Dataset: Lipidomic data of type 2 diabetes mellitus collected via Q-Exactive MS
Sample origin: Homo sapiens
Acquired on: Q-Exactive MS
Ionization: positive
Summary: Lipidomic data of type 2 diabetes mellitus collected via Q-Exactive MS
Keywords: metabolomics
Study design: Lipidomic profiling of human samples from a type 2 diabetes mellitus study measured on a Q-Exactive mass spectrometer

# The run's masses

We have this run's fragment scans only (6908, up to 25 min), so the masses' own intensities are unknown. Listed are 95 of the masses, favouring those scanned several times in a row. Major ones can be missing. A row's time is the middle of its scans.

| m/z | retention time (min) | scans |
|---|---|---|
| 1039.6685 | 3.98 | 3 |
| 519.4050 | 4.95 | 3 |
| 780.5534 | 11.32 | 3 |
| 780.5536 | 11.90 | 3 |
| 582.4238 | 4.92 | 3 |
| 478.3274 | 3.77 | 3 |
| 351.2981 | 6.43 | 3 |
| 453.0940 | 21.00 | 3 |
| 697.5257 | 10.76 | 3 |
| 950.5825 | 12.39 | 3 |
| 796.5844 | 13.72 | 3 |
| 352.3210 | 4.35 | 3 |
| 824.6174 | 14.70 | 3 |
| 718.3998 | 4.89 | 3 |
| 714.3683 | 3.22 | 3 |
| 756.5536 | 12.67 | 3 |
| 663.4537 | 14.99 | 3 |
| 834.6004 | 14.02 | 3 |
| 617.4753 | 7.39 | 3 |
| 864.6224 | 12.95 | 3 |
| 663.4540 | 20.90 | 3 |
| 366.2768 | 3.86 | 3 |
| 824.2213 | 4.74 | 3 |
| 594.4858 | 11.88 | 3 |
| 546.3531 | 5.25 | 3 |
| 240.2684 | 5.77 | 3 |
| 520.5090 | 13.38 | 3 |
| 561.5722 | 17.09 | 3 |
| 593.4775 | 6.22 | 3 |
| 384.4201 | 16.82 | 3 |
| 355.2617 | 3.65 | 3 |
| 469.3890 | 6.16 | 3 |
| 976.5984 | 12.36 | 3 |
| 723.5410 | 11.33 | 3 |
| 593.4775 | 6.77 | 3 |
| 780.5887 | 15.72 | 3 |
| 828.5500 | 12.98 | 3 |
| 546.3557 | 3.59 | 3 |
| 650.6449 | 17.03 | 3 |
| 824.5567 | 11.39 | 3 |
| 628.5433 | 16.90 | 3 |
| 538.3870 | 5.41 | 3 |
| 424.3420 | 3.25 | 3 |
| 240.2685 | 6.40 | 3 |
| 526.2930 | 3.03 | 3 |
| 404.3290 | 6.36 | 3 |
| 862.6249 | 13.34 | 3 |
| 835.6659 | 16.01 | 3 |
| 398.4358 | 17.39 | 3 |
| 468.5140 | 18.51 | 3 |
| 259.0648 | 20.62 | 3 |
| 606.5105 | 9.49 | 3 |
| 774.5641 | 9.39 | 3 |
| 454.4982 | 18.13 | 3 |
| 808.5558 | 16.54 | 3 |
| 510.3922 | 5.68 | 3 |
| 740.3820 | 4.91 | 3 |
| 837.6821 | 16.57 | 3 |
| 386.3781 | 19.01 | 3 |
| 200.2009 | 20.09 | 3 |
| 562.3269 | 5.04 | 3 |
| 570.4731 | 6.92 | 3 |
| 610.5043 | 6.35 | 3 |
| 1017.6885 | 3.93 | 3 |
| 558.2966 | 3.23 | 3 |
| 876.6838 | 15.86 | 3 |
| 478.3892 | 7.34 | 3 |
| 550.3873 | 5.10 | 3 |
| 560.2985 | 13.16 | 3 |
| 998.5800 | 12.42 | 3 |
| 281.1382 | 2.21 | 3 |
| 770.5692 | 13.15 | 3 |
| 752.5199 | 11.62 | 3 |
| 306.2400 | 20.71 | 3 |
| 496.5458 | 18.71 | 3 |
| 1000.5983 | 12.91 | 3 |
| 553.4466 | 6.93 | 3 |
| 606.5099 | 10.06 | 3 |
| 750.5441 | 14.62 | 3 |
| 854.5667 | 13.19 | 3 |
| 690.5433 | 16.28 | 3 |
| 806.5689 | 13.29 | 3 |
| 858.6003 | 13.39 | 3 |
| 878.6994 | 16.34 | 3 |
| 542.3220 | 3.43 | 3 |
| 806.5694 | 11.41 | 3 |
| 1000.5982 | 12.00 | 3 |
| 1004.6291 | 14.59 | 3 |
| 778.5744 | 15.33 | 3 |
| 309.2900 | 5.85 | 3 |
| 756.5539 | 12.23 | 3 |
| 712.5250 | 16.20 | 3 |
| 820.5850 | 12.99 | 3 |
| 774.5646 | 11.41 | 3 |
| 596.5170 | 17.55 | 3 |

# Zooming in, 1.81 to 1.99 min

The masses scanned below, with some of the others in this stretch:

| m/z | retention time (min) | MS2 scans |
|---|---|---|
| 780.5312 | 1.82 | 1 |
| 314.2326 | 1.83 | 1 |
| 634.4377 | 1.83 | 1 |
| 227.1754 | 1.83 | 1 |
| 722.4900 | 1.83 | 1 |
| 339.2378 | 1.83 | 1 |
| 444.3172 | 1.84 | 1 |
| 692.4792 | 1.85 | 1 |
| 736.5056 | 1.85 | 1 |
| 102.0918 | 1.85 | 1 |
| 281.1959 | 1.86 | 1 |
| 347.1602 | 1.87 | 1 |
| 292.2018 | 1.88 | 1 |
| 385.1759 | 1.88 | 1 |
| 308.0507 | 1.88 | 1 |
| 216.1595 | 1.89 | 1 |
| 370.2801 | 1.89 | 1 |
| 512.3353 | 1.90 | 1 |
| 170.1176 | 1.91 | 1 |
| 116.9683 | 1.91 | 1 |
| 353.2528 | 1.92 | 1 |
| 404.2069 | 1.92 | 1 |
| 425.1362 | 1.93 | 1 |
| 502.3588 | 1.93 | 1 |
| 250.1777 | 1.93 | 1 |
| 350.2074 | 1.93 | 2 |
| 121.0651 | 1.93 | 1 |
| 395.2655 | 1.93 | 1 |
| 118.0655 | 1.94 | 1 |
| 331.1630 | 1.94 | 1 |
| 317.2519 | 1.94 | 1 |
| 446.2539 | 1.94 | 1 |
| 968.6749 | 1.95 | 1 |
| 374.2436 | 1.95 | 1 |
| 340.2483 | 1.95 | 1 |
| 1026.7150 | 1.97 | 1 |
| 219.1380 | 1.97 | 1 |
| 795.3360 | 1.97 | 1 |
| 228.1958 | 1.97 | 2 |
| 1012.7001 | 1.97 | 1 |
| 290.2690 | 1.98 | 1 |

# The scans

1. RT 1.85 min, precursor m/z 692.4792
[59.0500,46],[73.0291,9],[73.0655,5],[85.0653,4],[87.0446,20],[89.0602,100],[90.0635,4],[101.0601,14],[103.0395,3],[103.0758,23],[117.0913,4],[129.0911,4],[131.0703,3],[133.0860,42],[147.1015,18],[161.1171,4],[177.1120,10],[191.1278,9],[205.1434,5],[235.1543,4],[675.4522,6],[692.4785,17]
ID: Ion formula probably C32H70NO14+. (p = 0.67).
Chance of each structure for C32H66O14 [M+NH4]+:
CC(CO)OCC(C)OCC(C)OCC(C)OCC(C)OCC(C)OCCOCCOCCOCCOCCOCCOCCO (in silico) 0.10
not listed 0.90
Peaks:
59.0500: C3H7O+
73.0291: C3H5O2+
73.0655: C4H9O+
87.0446: C4H7O2+
89.0602: C4H9O2+
101.0601: C5H9O2+
103.0758: C5H11O2+
133.0860: C6H13O3+
147.1015: C7H15O3+
177.1120: C8H17O4+
191.1278: C9H19O4+
205.1434: C10H21O4+
692.4785: C32H70NO14+ (precursor)

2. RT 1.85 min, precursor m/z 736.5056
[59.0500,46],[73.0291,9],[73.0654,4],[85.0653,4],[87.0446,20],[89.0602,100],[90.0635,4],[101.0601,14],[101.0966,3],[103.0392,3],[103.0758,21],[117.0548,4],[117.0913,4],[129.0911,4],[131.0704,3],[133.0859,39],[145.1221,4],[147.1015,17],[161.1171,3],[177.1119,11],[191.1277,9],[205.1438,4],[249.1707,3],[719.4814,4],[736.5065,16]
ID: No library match. No formula scored well. By mass alone: 133.0859 C6H13O3+, 103.0758 C5H11O2+, 101.0601 C5H9O2+, 89.0602 C4H9O2+, 87.0446 C4H7O2+, 73.0291 C3H5O2+. Commonly read as 133.0859 (polyethylene glycol unit), 89.0602 (polyethylene glycol unit), though other structures fit.

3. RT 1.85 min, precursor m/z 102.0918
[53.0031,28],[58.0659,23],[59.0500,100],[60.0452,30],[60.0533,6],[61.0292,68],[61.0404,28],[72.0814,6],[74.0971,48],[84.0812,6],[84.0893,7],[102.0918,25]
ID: Ion formula probably C5H12NO+. (p = 0.90).
Peaks:
58.0659: C3H8N+ (loss of C2H4O)
59.0500: C3H7O+ (loss of C2H5N)
60.0452: C2H6NO+ (loss of C3H6)
72.0814: C4H10N+ (loss of CH2O)
74.0971: C4H12N+ (loss of CO)
84.0812: C5H10N+ (loss of H2O)
102.0918: C5H12NO+ (precursor)

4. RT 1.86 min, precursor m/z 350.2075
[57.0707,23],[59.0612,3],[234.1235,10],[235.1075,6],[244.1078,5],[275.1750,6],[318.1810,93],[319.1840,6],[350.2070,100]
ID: C18H28N3O4+; most likely C18H27N3O4 as [M+H]+. No structure assigned.

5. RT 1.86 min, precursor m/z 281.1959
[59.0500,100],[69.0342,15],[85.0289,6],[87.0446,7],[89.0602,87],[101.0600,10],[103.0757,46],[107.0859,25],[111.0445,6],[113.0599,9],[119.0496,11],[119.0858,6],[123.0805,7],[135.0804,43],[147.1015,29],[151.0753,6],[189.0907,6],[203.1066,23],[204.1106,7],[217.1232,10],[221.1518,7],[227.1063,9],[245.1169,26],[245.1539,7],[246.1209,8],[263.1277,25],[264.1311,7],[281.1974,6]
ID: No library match. No formula scored well. By mass alone: 103.0757 C5H11O2+, 89.0602 C4H9O2+, 69.0342 C4H5O+. Commonly read as 89.0602 (polyethylene glycol unit), though other structures fit.

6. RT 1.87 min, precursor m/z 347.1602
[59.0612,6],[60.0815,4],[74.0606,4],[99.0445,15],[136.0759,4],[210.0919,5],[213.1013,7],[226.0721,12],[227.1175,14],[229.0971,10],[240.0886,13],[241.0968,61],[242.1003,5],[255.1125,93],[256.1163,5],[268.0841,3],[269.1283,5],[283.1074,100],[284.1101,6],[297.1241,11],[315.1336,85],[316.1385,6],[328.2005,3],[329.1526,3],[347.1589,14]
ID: C18H23N2O5+; most likely C18H22N2O5 as [M+H]+. No structure assigned.

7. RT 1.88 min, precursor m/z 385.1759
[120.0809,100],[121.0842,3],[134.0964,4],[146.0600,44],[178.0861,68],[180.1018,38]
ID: [M+H]+ of C21H24N2O5; a weak lead is COC(=O)NC(Cc1ccccc1)C(=O)NC(Cc1ccccc1)C(=O)OC or something close to it. (p = 0.52).
Chance of each structure for C21H24N2O5 [M+H]+:
COC(=O)NC(Cc1ccccc1)C(=O)NC(Cc1ccccc1)C(=O)OC 0.33
COC(=O)C(Cc1ccccc1)NC(=O)NC(Cc1ccccc1)C(=O)OC 0.04
not listed 0.63
Peaks:
120.0809: C8H10N+
134.0964: C9H12N+
146.0600: C9H8NO+
178.0861: C10H12NO2+
180.1018: C10H14NO2+

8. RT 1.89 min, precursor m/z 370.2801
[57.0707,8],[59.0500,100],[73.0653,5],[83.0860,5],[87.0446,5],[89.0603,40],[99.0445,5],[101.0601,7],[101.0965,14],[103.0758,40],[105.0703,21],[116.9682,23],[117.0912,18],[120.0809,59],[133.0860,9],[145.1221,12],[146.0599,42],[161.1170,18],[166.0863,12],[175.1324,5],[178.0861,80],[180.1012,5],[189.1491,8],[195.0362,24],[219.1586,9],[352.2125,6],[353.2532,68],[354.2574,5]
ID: Ion formula C17H40NO7+; adduct and structure open. (p = 0.93). Class: Organooxygen compounds.
Peaks:
57.0707: C4H9+
59.0500: C3H7O+
73.0653: C4H9O+
83.0860: C6H11+
87.0446: C4H7O2+
89.0603: C4H9O2+
99.0445: C5H7O2+
101.0601: C5H9O2+
101.0965: C6H13O+
103.0758: C5H11O2+
105.0703: C8H9+
117.0912: C6H13O2+
133.0860: C6H13O3+
145.1221: C8H17O2+
161.1170: C8H17O3+
166.0863: C9H12NO2+
189.1491: C10H21O3+

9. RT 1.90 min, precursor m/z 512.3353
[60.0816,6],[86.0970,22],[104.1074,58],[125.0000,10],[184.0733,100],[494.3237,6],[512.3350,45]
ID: A weak lead: LPC 16:0;O, C24H50NO8P, [M+H]+. (p = 0.98).
Peaks:
60.0816: C3H10N+
86.0970: C5H12N+
104.1074: C5H14NO+
125.0000: C2H6O4P+
184.0733: C5H15NO4P+
512.3350: C24H51NO8P+ (precursor)

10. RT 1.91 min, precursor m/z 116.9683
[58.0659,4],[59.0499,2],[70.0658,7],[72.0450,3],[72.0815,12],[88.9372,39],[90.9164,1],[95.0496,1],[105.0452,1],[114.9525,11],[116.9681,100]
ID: Reads as inorganic or metal-containing ion. (p = 0.80)

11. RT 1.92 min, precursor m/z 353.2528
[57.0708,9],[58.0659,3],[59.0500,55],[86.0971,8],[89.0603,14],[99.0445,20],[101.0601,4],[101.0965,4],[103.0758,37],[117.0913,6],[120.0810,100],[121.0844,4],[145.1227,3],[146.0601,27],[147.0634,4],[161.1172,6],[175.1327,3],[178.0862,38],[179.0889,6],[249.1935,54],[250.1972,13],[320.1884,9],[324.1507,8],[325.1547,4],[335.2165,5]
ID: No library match. No formula scored well. By mass alone: 146.0601 C9H8NO+, 120.0810 C8H10N+, 117.0913 C6H13O2+, 103.0758 C5H11O2+, 99.0445 C5H7O2+, 89.0603 C4H9O2+, 86.0971 C5H12N+. Commonly read as 120.0810 (phenylalanine immonium), though other structures fit.

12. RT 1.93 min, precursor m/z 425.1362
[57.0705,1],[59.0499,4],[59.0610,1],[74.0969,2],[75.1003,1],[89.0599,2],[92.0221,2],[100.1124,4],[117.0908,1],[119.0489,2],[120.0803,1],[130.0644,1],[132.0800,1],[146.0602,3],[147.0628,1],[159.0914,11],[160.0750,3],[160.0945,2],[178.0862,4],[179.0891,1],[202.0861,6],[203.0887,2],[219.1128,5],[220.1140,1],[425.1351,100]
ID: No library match. No formula scored well. By mass alone: 100.1124 C6H14N+, 89.0599 C4H9O2+, 74.0969 C4H12N+, 59.0610 C2H7N2+, 57.0705 C4H9+.

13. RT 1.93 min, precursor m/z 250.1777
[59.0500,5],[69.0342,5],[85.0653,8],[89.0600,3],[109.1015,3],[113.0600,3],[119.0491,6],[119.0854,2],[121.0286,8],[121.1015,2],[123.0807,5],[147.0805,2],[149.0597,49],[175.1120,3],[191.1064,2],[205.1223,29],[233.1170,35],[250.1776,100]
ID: Ion formula C13H25NNaO2+; adduct and structure open. Another ion of the same compound would help confirm this. Much of the strong signal is not assigned to this ion.

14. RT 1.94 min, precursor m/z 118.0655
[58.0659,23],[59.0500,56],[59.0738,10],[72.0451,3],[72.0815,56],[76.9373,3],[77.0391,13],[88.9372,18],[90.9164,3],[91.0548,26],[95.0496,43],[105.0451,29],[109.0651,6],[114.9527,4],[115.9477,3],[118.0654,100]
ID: Ion formula probably C8H8N+. May be an in-source fragment.

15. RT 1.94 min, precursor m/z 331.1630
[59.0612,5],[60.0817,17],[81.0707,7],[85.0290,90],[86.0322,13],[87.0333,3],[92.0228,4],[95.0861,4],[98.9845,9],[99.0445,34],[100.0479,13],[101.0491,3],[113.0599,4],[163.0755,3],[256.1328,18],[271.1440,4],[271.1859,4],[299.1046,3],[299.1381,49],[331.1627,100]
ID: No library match. No formula scored well. Mass differences fit CH4O to 299.1381, C2H5NO2 to 256.1328. By mass alone: 99.0445 C5H7O2+, 85.0290 C4H5O2+, 81.0707 C6H9+. Commonly read as 85.0290 (the acylcarnitine marker), though other structures fit.

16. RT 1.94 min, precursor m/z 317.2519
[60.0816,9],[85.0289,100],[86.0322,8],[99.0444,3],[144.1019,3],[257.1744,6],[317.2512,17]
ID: Ion formula probably C17H34NO4+. What was isolated is the M+1 isotope of that ion. (p = 0.70)

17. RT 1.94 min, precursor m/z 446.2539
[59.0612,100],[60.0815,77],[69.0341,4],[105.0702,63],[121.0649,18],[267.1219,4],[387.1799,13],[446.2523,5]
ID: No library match. No formula scored well. By mass alone: 121.0649 C8H9O+, 105.0702 C8H9+, 60.0815 C3H10N+.

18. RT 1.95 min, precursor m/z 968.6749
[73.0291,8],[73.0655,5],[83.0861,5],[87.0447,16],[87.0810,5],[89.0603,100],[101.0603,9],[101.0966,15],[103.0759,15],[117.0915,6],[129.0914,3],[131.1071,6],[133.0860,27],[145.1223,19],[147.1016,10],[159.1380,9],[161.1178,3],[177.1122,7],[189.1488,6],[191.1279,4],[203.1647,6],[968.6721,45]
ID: Ion formula probably C46H98NO19+. (p = 0.61).
Peaks:
73.0291: C3H5O2+
73.0655: C4H9O+
83.0861: C6H11+
87.0447: C4H7O2+
87.0810: C5H11O+
89.0603: C4H9O2+
101.0603: C5H9O2+
101.0966: C6H13O+
103.0759: C5H11O2+
117.0915: C6H13O2+
131.1071: C7H15O2+
133.0860: C6H13O3+
145.1223: C8H17O2+
147.1016: C7H15O3+
159.1380: C9H19O2+
177.1122: C8H17O4+
189.1488: C10H21O3+
191.1279: C9H19O4+
203.1647: C11H23O3+
968.6721: C46H98NO19+ (precursor)

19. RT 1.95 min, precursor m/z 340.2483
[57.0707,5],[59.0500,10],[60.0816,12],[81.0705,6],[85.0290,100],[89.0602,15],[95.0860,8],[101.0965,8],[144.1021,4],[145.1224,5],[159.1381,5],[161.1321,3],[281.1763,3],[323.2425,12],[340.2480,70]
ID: Fragments are those of a acylcarnitine. Mass fits CAR 12:2, C19H33NO4, as [M+H]+.
Peaks:
57.0707: C4H9+
59.0500: C3H7O+
60.0816: C3H10N+
81.0705: C6H9+
85.0290: C4H5O2+
95.0860: C7H11+
101.0965: C6H13O+
145.1224: C8H17O2+
159.1381: C9H19O2+
340.2480: C19H34NO4+ (precursor)

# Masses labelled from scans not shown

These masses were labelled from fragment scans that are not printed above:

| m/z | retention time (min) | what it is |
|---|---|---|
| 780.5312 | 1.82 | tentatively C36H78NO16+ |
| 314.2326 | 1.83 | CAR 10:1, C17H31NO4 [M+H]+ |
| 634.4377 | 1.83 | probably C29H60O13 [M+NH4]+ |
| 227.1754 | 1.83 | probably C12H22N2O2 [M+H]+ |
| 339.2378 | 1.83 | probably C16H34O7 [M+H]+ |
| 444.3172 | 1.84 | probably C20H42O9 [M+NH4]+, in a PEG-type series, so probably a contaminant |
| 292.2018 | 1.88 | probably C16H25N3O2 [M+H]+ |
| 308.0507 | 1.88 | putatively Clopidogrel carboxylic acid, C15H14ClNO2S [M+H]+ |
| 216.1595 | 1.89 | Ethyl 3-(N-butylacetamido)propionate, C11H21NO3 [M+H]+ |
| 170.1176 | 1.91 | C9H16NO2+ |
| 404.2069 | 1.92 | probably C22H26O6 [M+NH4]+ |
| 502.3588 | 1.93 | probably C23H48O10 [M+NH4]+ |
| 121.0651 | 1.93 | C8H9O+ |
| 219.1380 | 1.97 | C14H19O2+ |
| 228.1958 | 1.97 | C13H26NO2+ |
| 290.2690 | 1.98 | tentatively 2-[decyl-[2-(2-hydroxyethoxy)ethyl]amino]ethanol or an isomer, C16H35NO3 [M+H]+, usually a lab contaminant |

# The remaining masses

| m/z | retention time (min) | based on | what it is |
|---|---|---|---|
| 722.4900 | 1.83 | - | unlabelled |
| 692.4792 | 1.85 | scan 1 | tentatively C32H70NO14+ |
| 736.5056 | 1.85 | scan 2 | unlabelled |
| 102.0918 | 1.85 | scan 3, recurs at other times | tentatively C5H12NO+ (perhaps background, or a peak's tail) |
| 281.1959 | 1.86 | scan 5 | unlabelled |
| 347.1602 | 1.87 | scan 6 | probably C18H22N2O5 [M+H]+ |
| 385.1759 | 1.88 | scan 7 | tentatively COC(=O)NC(Cc1ccccc1)C(=O)NC(Cc1ccccc1)C(=O)OC or an isomer, C21H24N2O5 [M+H]+ |
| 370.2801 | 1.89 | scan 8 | C17H40NO7+ |
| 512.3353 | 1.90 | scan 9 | tentatively LPC 16:0;O, C24H50NO8P [M+H]+ |
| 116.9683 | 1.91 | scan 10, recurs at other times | probably an inorganic or metal-containing ion (perhaps background, or a peak's tail) |
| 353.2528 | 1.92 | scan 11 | unlabelled |
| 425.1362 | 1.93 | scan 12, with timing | probably [M+K]+ of the molecule that gives 404.2069 (C22H26O6) |
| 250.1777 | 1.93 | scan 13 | probably C13H25NNaO2+ (the spectrum may be mixed) |
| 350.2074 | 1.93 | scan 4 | probably C18H27N3O4 [M+H]+ |
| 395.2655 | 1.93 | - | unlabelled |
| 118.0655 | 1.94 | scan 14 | tentatively C8H8N+ |
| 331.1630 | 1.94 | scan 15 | unlabelled |
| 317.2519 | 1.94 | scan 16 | perhaps an isotope peak of C17H34NO4+ |
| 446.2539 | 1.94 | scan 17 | unlabelled |
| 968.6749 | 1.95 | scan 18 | tentatively C46H98NO19+ |
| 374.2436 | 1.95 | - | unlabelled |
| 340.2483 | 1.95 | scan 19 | CAR 12:2, C19H33NO4 [M+H]+ |
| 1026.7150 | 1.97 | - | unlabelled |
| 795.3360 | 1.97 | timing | probably [2M+Na]+ of the molecule that gives 404.2069 (C22H26O6) |
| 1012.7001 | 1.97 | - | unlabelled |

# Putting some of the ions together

- At 1.92 min, 3 masses probably come from one molecule, C22H26O6: 404.2069 [M+NH4]+, 425.1362 [M+K]+ and 795.3360 [2M+Na]+.